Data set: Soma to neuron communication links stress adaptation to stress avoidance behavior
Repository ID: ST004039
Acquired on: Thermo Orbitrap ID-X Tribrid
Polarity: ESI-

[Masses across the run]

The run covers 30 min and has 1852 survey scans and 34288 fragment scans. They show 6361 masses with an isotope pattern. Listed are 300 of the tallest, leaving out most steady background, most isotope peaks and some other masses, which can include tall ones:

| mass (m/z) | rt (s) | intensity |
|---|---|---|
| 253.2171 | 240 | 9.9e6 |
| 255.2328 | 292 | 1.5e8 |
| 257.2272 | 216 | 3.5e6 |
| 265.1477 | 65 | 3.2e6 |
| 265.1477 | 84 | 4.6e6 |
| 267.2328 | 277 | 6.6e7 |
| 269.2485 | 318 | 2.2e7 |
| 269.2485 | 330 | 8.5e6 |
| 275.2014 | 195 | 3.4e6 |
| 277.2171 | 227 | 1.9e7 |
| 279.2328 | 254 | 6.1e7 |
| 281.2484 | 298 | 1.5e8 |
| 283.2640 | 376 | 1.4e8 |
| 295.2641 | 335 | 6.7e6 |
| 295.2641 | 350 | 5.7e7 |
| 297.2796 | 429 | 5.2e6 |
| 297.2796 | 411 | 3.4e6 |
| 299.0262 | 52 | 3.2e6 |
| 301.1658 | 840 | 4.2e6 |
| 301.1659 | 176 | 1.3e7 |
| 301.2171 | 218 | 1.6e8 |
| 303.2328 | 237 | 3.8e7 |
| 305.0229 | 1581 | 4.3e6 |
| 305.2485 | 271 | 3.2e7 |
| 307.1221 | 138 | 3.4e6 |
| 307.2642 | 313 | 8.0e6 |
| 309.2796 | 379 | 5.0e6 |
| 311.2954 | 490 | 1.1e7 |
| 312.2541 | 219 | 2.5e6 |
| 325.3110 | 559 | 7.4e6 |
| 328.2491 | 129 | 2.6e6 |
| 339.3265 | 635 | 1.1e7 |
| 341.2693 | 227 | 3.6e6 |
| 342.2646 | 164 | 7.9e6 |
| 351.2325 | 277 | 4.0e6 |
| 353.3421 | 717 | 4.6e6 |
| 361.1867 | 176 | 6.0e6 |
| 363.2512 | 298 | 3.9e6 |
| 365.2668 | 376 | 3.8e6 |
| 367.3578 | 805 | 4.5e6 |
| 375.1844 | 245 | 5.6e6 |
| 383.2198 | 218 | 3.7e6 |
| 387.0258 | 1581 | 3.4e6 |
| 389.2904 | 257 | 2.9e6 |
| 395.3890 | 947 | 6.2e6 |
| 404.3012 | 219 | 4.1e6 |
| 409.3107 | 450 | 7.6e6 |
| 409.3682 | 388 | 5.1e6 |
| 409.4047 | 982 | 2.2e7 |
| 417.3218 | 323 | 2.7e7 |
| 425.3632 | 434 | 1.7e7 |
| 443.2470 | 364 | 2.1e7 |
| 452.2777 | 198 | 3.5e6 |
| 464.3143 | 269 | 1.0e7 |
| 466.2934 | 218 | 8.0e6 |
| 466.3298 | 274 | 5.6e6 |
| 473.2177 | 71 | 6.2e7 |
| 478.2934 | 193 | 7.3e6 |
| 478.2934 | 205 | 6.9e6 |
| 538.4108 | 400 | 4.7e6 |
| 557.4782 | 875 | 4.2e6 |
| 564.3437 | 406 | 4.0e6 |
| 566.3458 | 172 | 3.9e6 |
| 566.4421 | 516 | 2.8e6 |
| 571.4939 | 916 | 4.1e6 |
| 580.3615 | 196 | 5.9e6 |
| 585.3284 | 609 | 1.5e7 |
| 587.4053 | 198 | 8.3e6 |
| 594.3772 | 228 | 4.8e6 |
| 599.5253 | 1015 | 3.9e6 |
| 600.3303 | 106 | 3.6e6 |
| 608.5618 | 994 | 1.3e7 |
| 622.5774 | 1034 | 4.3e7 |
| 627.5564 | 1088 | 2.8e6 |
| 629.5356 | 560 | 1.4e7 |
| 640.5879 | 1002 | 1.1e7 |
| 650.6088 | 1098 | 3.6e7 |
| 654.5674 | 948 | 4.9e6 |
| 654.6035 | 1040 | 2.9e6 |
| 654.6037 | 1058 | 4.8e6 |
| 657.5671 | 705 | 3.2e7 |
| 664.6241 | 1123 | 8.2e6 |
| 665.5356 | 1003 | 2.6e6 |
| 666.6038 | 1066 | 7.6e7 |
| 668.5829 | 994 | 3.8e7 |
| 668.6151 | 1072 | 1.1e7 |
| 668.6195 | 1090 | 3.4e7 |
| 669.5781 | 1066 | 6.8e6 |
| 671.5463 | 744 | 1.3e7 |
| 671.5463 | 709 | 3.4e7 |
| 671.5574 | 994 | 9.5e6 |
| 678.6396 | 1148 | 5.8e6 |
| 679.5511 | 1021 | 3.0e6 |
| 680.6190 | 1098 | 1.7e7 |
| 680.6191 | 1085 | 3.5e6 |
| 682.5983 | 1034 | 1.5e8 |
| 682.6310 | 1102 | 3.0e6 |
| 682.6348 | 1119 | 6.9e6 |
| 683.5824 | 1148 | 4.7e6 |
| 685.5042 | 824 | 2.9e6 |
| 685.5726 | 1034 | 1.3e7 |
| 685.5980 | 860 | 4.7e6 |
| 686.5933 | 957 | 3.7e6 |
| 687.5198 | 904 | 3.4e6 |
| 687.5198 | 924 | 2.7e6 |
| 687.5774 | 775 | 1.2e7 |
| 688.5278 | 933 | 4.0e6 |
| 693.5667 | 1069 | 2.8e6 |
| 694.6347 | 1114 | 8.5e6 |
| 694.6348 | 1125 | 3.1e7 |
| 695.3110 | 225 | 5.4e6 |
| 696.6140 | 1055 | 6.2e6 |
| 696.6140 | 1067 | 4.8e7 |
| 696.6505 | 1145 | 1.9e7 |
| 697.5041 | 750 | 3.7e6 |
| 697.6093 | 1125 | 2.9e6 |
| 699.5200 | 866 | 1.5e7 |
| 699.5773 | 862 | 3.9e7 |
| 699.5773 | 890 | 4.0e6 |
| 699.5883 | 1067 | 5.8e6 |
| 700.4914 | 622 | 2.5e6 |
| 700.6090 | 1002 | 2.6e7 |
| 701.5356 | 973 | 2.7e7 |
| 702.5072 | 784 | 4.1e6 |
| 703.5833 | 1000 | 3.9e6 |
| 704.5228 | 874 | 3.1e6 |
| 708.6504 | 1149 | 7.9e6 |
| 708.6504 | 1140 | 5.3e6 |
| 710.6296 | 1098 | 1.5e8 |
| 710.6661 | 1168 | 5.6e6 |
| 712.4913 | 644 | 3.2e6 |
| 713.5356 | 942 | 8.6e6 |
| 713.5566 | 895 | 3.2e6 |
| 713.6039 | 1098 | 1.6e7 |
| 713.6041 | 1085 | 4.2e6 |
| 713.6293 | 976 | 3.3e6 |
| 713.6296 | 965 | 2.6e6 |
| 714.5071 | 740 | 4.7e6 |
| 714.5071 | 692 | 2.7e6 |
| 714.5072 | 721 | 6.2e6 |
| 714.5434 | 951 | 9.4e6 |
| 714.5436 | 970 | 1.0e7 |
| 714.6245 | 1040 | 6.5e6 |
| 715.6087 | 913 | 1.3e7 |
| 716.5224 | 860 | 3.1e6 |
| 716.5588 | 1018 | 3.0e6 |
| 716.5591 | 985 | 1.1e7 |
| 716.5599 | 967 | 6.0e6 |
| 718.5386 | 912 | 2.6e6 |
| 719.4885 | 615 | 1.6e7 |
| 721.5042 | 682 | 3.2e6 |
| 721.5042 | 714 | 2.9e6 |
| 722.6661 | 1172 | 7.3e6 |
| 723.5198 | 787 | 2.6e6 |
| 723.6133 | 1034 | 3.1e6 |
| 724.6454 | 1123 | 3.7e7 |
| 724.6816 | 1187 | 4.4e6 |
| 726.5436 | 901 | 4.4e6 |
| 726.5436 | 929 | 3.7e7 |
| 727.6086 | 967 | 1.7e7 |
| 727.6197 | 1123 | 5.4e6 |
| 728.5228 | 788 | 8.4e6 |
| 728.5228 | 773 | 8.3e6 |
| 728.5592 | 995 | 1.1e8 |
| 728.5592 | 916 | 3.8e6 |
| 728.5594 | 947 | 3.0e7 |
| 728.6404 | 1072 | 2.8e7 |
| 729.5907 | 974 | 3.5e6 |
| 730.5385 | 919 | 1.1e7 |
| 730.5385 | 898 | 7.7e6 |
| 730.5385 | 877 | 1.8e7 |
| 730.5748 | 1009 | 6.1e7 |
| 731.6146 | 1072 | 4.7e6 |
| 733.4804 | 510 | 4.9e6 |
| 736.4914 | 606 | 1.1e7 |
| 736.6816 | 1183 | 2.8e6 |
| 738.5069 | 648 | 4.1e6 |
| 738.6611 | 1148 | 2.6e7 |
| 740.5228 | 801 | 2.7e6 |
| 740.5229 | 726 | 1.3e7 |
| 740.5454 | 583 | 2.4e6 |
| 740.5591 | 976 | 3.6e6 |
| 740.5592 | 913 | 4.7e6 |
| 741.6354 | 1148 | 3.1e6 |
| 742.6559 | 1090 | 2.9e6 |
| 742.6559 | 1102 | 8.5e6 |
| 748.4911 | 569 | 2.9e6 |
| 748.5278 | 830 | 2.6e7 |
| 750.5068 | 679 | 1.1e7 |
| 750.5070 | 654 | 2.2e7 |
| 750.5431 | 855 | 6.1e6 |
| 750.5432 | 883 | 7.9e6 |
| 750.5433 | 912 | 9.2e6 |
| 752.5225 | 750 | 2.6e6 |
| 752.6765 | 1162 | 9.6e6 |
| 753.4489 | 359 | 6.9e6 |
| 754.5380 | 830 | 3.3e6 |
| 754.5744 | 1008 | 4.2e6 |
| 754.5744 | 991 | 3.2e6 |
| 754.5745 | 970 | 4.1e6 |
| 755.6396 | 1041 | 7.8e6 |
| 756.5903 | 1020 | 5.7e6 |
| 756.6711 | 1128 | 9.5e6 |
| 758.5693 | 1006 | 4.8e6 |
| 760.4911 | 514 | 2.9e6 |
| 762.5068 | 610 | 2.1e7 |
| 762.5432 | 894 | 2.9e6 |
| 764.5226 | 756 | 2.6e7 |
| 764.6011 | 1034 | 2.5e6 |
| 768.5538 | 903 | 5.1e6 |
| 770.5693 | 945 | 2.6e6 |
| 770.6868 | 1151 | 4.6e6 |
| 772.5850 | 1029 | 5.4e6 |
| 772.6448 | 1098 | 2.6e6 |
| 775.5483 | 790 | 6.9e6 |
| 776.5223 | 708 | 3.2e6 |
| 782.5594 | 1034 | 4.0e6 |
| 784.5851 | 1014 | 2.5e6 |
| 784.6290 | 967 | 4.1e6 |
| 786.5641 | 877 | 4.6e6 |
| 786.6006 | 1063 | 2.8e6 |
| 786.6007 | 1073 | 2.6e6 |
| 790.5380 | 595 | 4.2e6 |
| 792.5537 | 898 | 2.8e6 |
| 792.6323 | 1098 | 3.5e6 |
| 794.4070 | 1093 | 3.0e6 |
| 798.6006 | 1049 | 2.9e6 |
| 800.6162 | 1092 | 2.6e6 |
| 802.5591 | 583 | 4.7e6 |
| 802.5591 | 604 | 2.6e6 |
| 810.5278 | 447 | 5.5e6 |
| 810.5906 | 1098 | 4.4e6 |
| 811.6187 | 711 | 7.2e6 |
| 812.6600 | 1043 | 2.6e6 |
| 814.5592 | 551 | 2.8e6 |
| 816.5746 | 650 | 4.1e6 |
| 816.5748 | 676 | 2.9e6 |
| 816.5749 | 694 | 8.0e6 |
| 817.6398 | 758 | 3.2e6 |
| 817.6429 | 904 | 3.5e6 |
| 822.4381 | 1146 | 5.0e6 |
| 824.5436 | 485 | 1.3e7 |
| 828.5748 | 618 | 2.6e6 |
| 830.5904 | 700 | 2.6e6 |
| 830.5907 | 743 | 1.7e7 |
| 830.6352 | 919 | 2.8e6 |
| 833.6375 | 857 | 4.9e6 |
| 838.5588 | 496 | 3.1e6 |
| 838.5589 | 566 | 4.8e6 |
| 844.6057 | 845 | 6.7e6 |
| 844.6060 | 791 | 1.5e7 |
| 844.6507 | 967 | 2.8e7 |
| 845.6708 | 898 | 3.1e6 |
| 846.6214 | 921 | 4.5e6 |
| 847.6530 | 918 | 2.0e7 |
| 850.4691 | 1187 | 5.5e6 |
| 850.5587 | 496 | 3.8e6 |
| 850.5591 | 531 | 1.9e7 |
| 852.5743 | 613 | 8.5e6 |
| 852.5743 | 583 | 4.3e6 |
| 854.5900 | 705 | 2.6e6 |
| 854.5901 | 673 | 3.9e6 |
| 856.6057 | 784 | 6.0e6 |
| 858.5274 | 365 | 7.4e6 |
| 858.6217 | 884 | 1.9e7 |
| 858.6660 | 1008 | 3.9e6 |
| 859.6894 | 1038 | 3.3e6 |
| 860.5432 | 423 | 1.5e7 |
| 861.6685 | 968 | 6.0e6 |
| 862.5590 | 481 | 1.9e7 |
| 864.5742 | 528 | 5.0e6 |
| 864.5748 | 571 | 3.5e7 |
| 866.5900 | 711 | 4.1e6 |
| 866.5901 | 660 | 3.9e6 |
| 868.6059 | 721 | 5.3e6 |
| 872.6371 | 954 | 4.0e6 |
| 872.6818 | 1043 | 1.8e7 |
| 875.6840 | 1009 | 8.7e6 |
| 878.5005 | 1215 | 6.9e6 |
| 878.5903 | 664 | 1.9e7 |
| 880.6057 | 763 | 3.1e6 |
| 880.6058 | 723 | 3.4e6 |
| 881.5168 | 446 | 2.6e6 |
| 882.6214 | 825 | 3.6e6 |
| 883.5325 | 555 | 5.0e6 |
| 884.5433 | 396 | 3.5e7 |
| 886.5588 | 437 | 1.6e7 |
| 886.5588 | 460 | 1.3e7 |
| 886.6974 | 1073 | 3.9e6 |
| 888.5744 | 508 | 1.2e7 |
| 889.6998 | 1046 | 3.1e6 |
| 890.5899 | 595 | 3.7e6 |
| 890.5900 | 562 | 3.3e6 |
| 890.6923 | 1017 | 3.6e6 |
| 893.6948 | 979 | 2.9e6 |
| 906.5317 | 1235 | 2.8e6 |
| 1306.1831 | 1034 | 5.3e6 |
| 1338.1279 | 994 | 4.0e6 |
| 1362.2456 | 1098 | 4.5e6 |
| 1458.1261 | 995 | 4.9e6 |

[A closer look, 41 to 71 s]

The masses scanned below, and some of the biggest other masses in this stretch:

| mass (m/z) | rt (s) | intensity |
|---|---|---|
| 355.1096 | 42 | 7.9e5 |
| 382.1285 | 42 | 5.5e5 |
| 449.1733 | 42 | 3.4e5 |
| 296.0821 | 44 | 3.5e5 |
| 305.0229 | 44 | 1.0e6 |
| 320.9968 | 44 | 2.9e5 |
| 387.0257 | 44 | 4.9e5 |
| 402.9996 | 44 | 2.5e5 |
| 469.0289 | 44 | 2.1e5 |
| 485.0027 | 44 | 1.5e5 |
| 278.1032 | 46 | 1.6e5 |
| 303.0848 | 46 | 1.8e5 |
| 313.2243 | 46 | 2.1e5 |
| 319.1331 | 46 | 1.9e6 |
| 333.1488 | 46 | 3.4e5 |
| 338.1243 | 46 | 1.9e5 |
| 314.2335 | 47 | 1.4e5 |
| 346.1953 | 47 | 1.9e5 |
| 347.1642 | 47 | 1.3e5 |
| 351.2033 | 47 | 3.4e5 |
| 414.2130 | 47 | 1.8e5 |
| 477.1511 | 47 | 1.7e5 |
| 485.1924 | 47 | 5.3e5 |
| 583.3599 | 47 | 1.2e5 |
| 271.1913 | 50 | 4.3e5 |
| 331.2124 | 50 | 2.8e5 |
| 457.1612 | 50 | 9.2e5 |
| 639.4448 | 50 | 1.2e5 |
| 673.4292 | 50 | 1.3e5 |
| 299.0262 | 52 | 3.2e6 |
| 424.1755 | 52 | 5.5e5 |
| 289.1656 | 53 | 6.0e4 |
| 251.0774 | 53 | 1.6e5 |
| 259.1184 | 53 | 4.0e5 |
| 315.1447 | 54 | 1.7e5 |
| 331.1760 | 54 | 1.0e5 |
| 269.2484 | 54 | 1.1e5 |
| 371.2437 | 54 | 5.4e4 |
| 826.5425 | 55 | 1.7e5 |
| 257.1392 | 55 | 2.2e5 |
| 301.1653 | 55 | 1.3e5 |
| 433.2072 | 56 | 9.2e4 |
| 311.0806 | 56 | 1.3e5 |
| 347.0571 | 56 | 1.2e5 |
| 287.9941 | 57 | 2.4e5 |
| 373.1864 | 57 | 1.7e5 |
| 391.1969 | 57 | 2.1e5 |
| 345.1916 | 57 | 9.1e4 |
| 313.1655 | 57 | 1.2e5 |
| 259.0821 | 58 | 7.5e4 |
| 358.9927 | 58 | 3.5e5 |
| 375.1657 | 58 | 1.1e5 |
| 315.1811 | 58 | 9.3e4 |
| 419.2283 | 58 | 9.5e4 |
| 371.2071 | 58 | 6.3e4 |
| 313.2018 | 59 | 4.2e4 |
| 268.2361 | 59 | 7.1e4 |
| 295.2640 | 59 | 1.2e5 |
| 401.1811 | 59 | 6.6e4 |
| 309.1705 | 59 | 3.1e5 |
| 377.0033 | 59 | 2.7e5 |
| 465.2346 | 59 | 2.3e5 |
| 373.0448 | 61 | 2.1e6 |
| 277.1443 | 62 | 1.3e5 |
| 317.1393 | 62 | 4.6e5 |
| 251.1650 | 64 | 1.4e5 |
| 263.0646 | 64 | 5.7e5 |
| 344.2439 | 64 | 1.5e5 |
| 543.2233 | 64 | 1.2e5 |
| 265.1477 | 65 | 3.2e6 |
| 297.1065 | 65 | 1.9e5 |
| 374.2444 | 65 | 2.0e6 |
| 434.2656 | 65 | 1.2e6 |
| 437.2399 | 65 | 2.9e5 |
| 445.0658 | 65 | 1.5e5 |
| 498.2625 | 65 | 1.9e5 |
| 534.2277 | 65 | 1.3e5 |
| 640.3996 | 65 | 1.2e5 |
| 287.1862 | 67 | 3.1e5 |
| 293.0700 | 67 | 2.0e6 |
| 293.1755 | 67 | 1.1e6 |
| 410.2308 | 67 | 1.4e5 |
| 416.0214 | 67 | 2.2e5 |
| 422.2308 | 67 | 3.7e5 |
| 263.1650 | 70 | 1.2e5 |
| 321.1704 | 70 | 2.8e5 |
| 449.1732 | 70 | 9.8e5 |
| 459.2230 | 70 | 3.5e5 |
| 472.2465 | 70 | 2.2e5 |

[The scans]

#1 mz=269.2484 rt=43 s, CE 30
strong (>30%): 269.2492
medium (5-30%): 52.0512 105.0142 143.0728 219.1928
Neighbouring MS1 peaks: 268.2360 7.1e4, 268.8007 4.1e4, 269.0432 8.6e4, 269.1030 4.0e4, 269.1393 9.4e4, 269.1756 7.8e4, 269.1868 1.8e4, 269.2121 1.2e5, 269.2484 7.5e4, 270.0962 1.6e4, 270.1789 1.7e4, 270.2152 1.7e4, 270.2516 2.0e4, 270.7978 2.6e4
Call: Tentative composition C17H33O2-. This scan alone may not settle the call. The spectrum may be mixed.

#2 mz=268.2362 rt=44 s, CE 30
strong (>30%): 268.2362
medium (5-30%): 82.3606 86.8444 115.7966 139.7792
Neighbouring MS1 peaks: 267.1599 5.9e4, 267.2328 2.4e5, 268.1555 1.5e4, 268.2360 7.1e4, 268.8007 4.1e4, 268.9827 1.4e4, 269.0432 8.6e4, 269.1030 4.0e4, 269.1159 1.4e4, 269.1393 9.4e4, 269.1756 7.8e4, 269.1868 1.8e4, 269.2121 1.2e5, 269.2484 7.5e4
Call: Tentative composition C17H31O2-. The selected precursor is its M+1 isotope peak.

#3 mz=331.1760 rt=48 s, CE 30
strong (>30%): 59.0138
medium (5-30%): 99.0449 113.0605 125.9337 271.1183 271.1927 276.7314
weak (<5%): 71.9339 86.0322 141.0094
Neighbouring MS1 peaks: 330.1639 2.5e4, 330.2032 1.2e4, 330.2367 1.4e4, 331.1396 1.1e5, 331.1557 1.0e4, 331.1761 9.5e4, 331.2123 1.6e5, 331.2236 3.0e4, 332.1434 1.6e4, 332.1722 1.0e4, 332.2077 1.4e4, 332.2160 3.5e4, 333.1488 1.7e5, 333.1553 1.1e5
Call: Ion formula C16H27O7-; adduct and structure open.
Assigned peaks:
  271.1183 = C13H19O6- (C3H8O lost)
  113.0605 = C6H9O2-
  99.0449 = C5H7O2-
  59.0138 = C2H3O2-

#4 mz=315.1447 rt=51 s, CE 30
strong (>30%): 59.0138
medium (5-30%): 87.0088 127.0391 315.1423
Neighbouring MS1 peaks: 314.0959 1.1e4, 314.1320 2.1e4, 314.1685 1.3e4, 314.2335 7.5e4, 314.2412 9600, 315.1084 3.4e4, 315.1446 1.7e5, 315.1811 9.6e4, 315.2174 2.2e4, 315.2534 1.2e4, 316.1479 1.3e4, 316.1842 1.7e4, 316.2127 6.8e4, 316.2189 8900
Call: Ion formula C15H23O7-; adduct and structure open.
Assigned peaks:
  315.1423 = C15H23O7- precursor
  127.0391 = C6H7O3-
  87.0088 = C3H3O3-
  59.0138 = C2H3O2-

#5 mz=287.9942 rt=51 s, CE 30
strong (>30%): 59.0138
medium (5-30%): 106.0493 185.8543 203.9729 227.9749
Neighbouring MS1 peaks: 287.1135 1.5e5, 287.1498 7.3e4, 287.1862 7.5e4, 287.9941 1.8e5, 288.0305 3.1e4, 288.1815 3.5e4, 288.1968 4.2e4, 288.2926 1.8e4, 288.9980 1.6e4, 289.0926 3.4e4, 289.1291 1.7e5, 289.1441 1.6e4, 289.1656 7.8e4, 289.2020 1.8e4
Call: Formula candidates: C8H8N3O5P2-, score 0.63. Top candidate: [M-H]- of C8H9N3O5P2. Assuming C8H8N3O5P2-: assigned ions: 203.9729 C4H4N3O3P2-, 59.0138 C2H3O2-.

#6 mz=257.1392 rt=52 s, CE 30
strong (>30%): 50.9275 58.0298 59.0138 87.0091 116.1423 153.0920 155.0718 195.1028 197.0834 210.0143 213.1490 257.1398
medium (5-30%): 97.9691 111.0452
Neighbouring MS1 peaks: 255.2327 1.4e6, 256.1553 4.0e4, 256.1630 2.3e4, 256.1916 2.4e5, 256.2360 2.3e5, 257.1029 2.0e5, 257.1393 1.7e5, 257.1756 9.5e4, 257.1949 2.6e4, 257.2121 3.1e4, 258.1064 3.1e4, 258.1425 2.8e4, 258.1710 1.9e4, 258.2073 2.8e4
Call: Ion formula C13H21O5-; adduct and structure open. This scan alone may not settle the call. The spectrum may be mixed.
Assigned peaks:
  257.1398 = C13H21O5- precursor
  213.1490 = C12H21O3- (CO2 lost)
  195.1028 = C11H15O3- (C2H6O2 lost)
  155.0718 = C8H11O3-
  153.0920 = C9H13O2-
  111.0452 = C6H7O2-
  87.0091 = C3H3O3-
  59.0138 = C2H3O2-

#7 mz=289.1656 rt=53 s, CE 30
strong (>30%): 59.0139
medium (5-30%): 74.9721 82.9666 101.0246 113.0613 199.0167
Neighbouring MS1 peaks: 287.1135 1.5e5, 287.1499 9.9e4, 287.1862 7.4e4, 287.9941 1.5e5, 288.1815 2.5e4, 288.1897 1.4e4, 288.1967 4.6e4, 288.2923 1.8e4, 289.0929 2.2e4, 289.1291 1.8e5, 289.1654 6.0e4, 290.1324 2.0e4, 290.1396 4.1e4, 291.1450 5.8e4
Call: Tentative composition C14H25O6-. The spectrum may be mixed.
Assigned peaks:
  113.0613 = C6H9O2-
  101.0246 = C4H5O3-
  59.0139 = C2H3O2-

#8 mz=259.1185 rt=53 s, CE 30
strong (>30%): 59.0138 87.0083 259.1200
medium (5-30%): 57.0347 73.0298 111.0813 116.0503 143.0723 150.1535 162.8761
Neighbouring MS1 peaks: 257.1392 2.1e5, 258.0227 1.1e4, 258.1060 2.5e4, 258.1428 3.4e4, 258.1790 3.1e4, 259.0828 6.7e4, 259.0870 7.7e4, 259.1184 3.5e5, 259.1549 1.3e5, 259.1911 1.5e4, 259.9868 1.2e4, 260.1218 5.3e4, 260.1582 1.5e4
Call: Ion formula C12H19O6-; adduct and structure open.
Assigned peaks:
  259.1200 = C12H19O6- precursor
  111.0813 = C7H11O-
  87.0083 = C3H3O3-
  73.0298 = C3H5O2-
  59.0138 = C2H3O2-
  57.0347 = C3H5O-

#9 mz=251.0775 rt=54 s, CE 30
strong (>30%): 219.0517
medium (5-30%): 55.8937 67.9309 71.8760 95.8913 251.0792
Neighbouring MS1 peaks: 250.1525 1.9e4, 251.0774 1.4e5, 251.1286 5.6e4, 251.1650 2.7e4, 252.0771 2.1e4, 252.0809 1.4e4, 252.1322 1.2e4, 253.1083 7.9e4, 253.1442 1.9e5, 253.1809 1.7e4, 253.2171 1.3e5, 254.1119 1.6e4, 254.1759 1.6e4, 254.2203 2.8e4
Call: Precursor loses CH4O to 219.0517. Formula candidates: C10H19O3S2-, score 0.14.

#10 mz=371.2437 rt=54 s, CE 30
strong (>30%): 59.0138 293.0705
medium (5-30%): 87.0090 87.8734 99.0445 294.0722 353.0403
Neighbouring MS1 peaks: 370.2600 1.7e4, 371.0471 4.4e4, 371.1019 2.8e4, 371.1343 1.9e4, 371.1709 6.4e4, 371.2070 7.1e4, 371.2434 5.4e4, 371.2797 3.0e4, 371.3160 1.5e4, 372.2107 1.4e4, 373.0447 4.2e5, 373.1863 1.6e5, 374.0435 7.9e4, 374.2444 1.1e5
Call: Tentative composition C20H35O6-. Another ion of the same compound would help confirm this. Much of the strong signal is not assigned to this ion. The spectrum may be mixed.

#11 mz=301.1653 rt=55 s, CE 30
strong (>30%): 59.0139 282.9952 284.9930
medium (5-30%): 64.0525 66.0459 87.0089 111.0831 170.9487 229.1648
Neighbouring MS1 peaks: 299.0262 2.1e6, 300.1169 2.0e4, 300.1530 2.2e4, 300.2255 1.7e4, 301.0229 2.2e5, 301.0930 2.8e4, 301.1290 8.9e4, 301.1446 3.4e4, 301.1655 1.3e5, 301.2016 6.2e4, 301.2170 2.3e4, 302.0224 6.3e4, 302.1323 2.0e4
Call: Tentative composition C15H25O6-. The spectrum may be mixed.

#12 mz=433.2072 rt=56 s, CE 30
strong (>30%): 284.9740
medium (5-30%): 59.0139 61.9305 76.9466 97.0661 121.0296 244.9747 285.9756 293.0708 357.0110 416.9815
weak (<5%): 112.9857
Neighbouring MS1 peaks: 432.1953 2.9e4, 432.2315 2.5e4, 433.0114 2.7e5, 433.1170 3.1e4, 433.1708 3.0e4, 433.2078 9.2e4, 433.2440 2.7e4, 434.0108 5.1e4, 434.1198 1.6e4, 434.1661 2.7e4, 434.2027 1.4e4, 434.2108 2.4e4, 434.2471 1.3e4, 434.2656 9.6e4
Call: Tentative composition C20H33O10-. This scan alone may not settle the call. Much of the strong signal is not assigned to this ion. The spectrum may be mixed.

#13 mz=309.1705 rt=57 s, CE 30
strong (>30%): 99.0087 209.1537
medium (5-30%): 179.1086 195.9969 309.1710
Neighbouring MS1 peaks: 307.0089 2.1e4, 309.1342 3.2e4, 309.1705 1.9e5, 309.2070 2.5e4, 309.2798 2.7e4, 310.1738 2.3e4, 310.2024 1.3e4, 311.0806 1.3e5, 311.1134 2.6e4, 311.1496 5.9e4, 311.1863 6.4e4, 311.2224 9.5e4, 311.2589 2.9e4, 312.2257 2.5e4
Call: Ion formula C17H25O5-; adduct and structure open.
Assigned peaks:
  309.1710 = C17H25O5- precursor
  209.1537 = C13H21O2-
  179.1086 = C11H15O2-
  99.0087 = C4H3O3-

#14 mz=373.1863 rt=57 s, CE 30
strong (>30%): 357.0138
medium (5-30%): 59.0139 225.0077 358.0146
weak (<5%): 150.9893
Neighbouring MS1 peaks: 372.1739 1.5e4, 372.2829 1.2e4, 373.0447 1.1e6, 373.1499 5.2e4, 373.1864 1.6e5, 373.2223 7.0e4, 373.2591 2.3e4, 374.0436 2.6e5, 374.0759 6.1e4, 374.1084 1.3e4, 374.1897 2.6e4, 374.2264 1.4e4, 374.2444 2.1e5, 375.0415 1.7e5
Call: Tentative composition C18H29O8-. Another ion of the same compound would help confirm this. Much of the strong signal is not assigned to this ion. The spectrum may be mixed.

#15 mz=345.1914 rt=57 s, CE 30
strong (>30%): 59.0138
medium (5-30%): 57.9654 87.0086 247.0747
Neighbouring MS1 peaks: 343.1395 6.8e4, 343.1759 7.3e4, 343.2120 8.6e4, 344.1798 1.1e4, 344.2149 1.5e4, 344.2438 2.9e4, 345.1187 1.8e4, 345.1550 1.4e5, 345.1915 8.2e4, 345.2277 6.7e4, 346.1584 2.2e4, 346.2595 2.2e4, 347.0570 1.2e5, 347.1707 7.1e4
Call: Tentative composition C17H29O7-. The spectrum may be mixed.
Assigned peaks:
  87.0086 = C3H3O3-
  59.0138 = C2H3O2-

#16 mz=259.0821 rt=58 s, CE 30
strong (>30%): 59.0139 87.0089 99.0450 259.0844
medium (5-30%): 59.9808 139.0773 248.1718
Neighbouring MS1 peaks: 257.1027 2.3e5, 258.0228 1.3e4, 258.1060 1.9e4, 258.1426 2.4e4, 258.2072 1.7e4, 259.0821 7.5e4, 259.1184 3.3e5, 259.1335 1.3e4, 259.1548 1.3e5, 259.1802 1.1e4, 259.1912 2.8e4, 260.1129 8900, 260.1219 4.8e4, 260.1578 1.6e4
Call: Ion formula C11H15O7-; adduct and structure open.
Assigned peaks:
  259.0844 = C11H15O7- precursor
  139.0773 = C8H11O2-
  99.0450 = C5H7O2-
  87.0089 = C3H3O3-
  59.0139 = C2H3O2-

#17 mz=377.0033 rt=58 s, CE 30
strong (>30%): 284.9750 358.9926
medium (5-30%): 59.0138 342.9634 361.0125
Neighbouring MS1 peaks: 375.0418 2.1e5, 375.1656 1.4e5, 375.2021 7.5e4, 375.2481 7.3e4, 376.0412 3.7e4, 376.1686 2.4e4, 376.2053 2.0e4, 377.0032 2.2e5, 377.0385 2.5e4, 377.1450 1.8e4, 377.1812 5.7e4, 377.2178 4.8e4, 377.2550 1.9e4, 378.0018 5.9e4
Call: Precursor loses H2O to 358.9926.

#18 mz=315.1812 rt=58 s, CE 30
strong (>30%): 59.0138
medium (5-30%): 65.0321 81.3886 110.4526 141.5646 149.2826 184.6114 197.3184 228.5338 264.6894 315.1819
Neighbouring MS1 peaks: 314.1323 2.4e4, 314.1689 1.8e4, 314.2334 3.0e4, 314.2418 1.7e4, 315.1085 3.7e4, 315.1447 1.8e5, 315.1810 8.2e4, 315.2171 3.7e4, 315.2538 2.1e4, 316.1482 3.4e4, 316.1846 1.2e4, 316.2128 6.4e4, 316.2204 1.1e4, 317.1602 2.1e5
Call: Ion formula C16H27O6-; adduct and structure open. This scan alone may not settle the call. The spectrum may be mixed.

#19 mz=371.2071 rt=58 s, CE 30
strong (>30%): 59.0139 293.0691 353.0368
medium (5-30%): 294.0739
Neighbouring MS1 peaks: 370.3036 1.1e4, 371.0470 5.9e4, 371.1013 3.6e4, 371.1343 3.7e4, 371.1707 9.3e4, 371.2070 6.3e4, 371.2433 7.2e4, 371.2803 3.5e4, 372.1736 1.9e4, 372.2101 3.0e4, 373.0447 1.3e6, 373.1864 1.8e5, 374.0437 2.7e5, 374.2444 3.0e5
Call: Tentative composition C19H31O7-. This scan alone may not settle the call. Much of the strong signal is not assigned to this ion. The spectrum may be mixed.

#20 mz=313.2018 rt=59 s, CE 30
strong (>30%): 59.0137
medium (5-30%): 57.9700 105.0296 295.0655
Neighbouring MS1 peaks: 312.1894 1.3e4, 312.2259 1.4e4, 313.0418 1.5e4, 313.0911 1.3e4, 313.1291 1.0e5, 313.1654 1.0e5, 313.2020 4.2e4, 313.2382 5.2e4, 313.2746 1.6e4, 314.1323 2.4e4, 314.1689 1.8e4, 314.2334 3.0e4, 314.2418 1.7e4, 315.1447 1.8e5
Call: Ion formula C17H29O5-; adduct and structure open.
Assigned peaks:
  59.0137 = C2H3O2-

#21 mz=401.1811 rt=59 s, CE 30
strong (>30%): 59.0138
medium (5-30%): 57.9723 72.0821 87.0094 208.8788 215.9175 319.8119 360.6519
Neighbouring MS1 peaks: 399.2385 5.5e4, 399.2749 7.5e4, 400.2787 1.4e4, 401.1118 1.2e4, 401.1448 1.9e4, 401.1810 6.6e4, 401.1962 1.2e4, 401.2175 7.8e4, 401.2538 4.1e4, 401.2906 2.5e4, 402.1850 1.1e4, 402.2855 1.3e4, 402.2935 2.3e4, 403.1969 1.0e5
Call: Tentative composition C19H29O9-. The spectrum may be mixed.
Assigned peaks:
  87.0094 = C3H3O3-
  59.0138 = C2H3O2-

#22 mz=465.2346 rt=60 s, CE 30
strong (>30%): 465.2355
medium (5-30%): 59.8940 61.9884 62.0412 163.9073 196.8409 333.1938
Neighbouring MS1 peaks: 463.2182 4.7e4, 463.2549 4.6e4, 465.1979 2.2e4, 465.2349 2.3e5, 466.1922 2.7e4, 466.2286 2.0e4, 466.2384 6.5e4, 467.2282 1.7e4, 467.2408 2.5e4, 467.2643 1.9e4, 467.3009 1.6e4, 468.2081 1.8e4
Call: Tentative composition C21H37O11-. Another ion of the same compound would help confirm this.

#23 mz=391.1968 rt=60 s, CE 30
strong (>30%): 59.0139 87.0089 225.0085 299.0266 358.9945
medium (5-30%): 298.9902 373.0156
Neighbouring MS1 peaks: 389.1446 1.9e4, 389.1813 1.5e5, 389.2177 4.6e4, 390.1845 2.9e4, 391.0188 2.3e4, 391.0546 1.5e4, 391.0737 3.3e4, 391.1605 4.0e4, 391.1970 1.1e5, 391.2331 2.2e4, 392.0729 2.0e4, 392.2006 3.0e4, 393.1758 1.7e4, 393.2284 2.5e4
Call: Tentative composition C18H31O9-. Another ion of the same compound would help confirm this. Much of the strong signal is not assigned to this ion. The spectrum may be mixed.

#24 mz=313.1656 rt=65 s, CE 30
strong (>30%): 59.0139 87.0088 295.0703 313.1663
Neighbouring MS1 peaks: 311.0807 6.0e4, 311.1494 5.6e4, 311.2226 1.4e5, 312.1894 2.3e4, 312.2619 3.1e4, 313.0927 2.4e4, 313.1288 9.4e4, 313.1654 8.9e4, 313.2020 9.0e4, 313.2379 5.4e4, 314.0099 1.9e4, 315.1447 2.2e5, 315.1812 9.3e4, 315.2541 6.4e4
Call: Ion formula C16H25O6-; adduct and structure open. This scan alone may not settle the call. The spectrum may be mixed.
Assigned peaks:
  313.1663 = C16H25O6- precursor
  87.0088 = C3H3O3-
  59.0139 = C2H3O2-

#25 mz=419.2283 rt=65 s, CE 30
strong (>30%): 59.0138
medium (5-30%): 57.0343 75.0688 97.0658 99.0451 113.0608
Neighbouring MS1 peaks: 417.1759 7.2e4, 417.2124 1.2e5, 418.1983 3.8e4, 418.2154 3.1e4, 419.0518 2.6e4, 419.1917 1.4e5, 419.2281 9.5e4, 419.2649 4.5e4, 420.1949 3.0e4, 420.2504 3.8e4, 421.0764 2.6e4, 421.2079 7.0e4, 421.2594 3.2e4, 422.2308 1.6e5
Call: Ion formula C20H35O9-; adduct and structure open.
Assigned peaks:
  113.0608 = C6H9O2-
  99.0451 = C5H7O2-
  97.0658 = C6H9O-
  59.0138 = C2H3O2-
  57.0343 = C3H5O-

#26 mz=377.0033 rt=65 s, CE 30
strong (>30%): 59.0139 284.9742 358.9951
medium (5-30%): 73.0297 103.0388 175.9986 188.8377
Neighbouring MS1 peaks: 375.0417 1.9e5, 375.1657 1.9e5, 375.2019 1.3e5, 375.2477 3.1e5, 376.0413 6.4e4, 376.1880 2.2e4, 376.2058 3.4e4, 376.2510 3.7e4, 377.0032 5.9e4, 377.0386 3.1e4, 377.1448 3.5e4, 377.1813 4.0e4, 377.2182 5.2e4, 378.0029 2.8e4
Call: Unknown. The spectrum may be mixed.

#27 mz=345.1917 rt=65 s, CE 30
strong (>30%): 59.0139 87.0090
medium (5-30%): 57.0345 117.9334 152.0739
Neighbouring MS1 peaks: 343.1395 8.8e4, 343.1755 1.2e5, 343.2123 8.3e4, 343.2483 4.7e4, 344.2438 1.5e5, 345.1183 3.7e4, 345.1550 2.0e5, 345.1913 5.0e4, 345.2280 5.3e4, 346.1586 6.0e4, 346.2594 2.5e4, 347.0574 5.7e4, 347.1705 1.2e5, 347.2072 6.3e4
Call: Tentative composition C17H29O7-. This scan alone may not settle the call. The spectrum may be mixed.
Assigned peaks:
  87.0090 = C3H3O3-
  59.0139 = C2H3O2-
  57.0345 = C3H5O-

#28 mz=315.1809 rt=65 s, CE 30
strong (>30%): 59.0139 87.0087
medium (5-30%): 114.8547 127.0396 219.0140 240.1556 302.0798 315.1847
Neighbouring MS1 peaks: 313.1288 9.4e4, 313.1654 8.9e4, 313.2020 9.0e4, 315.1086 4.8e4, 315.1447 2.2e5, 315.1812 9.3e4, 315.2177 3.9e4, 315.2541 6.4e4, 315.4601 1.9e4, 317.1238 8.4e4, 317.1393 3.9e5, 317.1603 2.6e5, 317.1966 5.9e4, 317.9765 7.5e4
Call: Tentative composition C16H27O6-. The spectrum may be mixed.
Assigned peaks:
  315.1847 = C16H27O6- precursor
  127.0396 = C6H7O3-
  87.0087 = C3H3O3-
  59.0139 = C2H3O2-

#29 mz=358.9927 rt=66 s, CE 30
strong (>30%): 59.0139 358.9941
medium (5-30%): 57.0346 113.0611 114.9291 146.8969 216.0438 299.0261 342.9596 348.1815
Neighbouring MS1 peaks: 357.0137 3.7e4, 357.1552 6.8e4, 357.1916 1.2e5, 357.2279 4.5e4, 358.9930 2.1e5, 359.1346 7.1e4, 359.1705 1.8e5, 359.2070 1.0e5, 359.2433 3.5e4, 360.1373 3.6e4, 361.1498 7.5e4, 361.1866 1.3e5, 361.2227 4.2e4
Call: Formula candidates: C9H11O13S-, score 0.64; C13H12ClN2O4S2-, score 0.36. Top candidate: [M-H]- of C9H12O13S. Assuming C9H11O13S-: assigned product ions: 299.0261 C8H11O12-, 113.0611 C6H9O2-, 59.0139 C2H3O2-, 57.0346 C3H5O-. The spectrum may be mixed.

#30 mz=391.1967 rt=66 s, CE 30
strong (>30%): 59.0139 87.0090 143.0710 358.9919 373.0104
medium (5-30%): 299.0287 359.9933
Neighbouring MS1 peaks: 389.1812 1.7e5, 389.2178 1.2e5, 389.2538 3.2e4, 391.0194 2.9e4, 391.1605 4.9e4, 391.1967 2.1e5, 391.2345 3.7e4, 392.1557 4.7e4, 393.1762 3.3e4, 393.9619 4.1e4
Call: Tentative composition C18H31O9-. This scan alone may not settle the call.
Assigned peaks:
  143.0710 = C7H11O3-
  87.0090 = C3H3O3-
  59.0139 = C2H3O2-

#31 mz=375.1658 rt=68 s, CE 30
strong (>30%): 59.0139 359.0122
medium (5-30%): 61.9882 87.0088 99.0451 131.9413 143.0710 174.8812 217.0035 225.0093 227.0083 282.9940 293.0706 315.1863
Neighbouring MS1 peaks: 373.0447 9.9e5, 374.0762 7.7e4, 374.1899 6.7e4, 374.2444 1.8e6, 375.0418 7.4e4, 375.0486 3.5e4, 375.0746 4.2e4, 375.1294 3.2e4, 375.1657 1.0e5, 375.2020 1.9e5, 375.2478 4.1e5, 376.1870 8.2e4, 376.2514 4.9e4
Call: Tentative composition C17H27O9-. This scan alone may not settle the call. The spectrum may be mixed.

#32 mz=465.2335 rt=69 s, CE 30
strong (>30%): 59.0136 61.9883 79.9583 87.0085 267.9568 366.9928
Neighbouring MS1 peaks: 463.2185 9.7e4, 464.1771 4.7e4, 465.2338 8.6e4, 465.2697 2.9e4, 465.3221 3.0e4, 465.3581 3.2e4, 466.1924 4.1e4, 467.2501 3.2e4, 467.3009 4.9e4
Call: Tentative composition C21H37O11-. Another ion of the same compound would help confirm this. Much of the strong signal is not assigned to this ion. The spectrum may be mixed.

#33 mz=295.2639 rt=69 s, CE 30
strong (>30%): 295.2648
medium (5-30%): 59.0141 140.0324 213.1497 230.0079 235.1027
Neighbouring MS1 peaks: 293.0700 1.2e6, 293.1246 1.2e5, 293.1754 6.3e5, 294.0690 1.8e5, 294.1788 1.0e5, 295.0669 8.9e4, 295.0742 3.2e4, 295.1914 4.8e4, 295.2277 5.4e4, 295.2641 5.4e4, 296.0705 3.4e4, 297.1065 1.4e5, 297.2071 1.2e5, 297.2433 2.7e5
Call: Tentative composition C19H35O2-. The spectrum may be mixed.

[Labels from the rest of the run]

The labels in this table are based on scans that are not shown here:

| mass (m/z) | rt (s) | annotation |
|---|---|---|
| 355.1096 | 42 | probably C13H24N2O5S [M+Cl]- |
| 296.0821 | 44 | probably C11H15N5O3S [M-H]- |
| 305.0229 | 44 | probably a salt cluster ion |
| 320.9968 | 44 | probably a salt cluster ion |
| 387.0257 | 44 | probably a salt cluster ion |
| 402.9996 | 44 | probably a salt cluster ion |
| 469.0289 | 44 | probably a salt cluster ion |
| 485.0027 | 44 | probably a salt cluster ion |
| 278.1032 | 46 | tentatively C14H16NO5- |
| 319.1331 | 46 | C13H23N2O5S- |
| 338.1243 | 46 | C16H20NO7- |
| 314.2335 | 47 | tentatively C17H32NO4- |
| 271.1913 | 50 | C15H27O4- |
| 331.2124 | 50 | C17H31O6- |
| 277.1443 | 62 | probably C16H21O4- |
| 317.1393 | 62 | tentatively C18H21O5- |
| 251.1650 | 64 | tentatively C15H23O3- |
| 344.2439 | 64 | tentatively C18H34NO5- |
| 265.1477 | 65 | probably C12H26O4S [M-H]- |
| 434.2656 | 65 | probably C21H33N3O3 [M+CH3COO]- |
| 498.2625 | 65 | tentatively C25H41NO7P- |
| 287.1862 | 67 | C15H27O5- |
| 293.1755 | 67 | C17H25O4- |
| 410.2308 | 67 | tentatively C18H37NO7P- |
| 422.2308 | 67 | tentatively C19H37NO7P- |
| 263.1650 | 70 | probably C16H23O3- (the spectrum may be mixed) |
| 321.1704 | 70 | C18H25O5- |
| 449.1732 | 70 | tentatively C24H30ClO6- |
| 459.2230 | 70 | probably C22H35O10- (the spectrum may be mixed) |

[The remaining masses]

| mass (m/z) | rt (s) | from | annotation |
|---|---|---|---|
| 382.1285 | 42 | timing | probably [M+NO3]- of the molecule that gives 355.1096 (C13H24N2O5S) |
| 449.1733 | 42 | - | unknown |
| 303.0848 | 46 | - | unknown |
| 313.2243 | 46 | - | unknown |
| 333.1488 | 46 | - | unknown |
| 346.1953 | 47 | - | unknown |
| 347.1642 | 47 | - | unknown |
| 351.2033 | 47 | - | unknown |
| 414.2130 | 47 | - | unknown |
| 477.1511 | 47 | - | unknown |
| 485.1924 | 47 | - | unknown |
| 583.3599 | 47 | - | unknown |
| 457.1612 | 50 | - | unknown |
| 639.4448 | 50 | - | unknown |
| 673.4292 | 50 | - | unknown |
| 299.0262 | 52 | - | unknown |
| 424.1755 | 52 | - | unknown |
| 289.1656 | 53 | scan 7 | tentatively C14H25O6- (the spectrum may be mixed) |
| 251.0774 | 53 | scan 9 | unknown |
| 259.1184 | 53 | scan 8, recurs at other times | C12H19O6- (perhaps background, or a peak's tail) |
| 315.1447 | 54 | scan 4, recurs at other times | C15H23O7- (perhaps background, or a peak's tail) |
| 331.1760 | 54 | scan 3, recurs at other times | C16H27O7- (perhaps background, or a peak's tail) |
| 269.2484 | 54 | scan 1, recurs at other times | tentatively C17H33O2- (the spectrum may be mixed) (perhaps background, or a peak's tail) |
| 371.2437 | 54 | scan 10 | tentatively C20H35O6- (the spectrum may be mixed) |
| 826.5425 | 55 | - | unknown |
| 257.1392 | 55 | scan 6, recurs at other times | probably C13H21O5- (the spectrum may be mixed) (perhaps background, or a peak's tail) |
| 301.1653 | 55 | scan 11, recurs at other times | tentatively C15H25O6- (the spectrum may be mixed) (perhaps background, or a peak's tail) |
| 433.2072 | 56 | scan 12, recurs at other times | tentatively C20H33O10- (the spectrum may be mixed) (perhaps background, or a peak's tail) |
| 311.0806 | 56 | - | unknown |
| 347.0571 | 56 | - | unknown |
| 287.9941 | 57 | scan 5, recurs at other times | unknown (perhaps background, or a peak's tail) |
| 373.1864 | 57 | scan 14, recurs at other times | tentatively C18H29O8- (the spectrum may be mixed) (perhaps background, or a peak's tail) |
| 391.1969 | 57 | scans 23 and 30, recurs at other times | tentatively C18H31O9- (the spectrum may be mixed) (perhaps background, or a peak's tail) |
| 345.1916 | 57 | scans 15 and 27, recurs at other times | tentatively C17H29O7- (the spectrum may be mixed) (perhaps background, or a peak's tail) |
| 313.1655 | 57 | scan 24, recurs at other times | probably C16H25O6- (the spectrum may be mixed) (perhaps background, or a peak's tail) |
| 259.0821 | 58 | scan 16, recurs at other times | C11H15O7- (perhaps background, or a peak's tail) |
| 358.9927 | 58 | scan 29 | unknown |
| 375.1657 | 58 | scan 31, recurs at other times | tentatively C17H27O9- (the spectrum may be mixed) (perhaps background, or a peak's tail) |
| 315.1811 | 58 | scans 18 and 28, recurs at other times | probably C16H27O6- (the spectrum may be mixed) (perhaps background, or a peak's tail) |
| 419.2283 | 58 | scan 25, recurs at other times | C20H35O9- (perhaps background, or a peak's tail) |
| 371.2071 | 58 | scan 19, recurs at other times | tentatively C19H31O7- (the spectrum may be mixed) (perhaps background, or a peak's tail) |
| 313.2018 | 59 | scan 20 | C17H29O5- |
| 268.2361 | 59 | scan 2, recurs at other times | perhaps an isotope peak of C17H31O2- (perhaps background, or a peak's tail) |
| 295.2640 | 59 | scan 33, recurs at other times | tentatively C19H35O2- (the spectrum may be mixed) (perhaps background, or a peak's tail) |
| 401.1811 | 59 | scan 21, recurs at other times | tentatively C19H29O9- (the spectrum may be mixed) (perhaps background, or a peak's tail) |
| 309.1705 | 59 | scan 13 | C17H25O5- |
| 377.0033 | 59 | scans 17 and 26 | unknown |
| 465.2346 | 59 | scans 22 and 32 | tentatively C21H37O11- |
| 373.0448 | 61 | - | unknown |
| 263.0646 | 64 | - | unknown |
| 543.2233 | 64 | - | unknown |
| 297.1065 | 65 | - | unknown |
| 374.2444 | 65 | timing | probably [M-H]- of the molecule that gives 434.2656 (C21H33N3O3) |
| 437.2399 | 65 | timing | probably [M+NO3]- of the molecule that gives 434.2656 (C21H33N3O3) |
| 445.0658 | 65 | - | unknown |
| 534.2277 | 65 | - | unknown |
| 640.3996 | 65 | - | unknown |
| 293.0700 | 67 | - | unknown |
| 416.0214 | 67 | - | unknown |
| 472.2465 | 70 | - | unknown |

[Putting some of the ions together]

- At 42 s, 2 masses probably come from one molecule, C13H24N2O5S: 355.1096 [M+Cl]- and 382.1285 [M+NO3]-.
- At 65 s, 3 masses probably come from one molecule, C21H33N3O3: 434.2656 [M+CH3COO]-, 374.2444 [M-H]- and 437.2399 [M+NO3]-.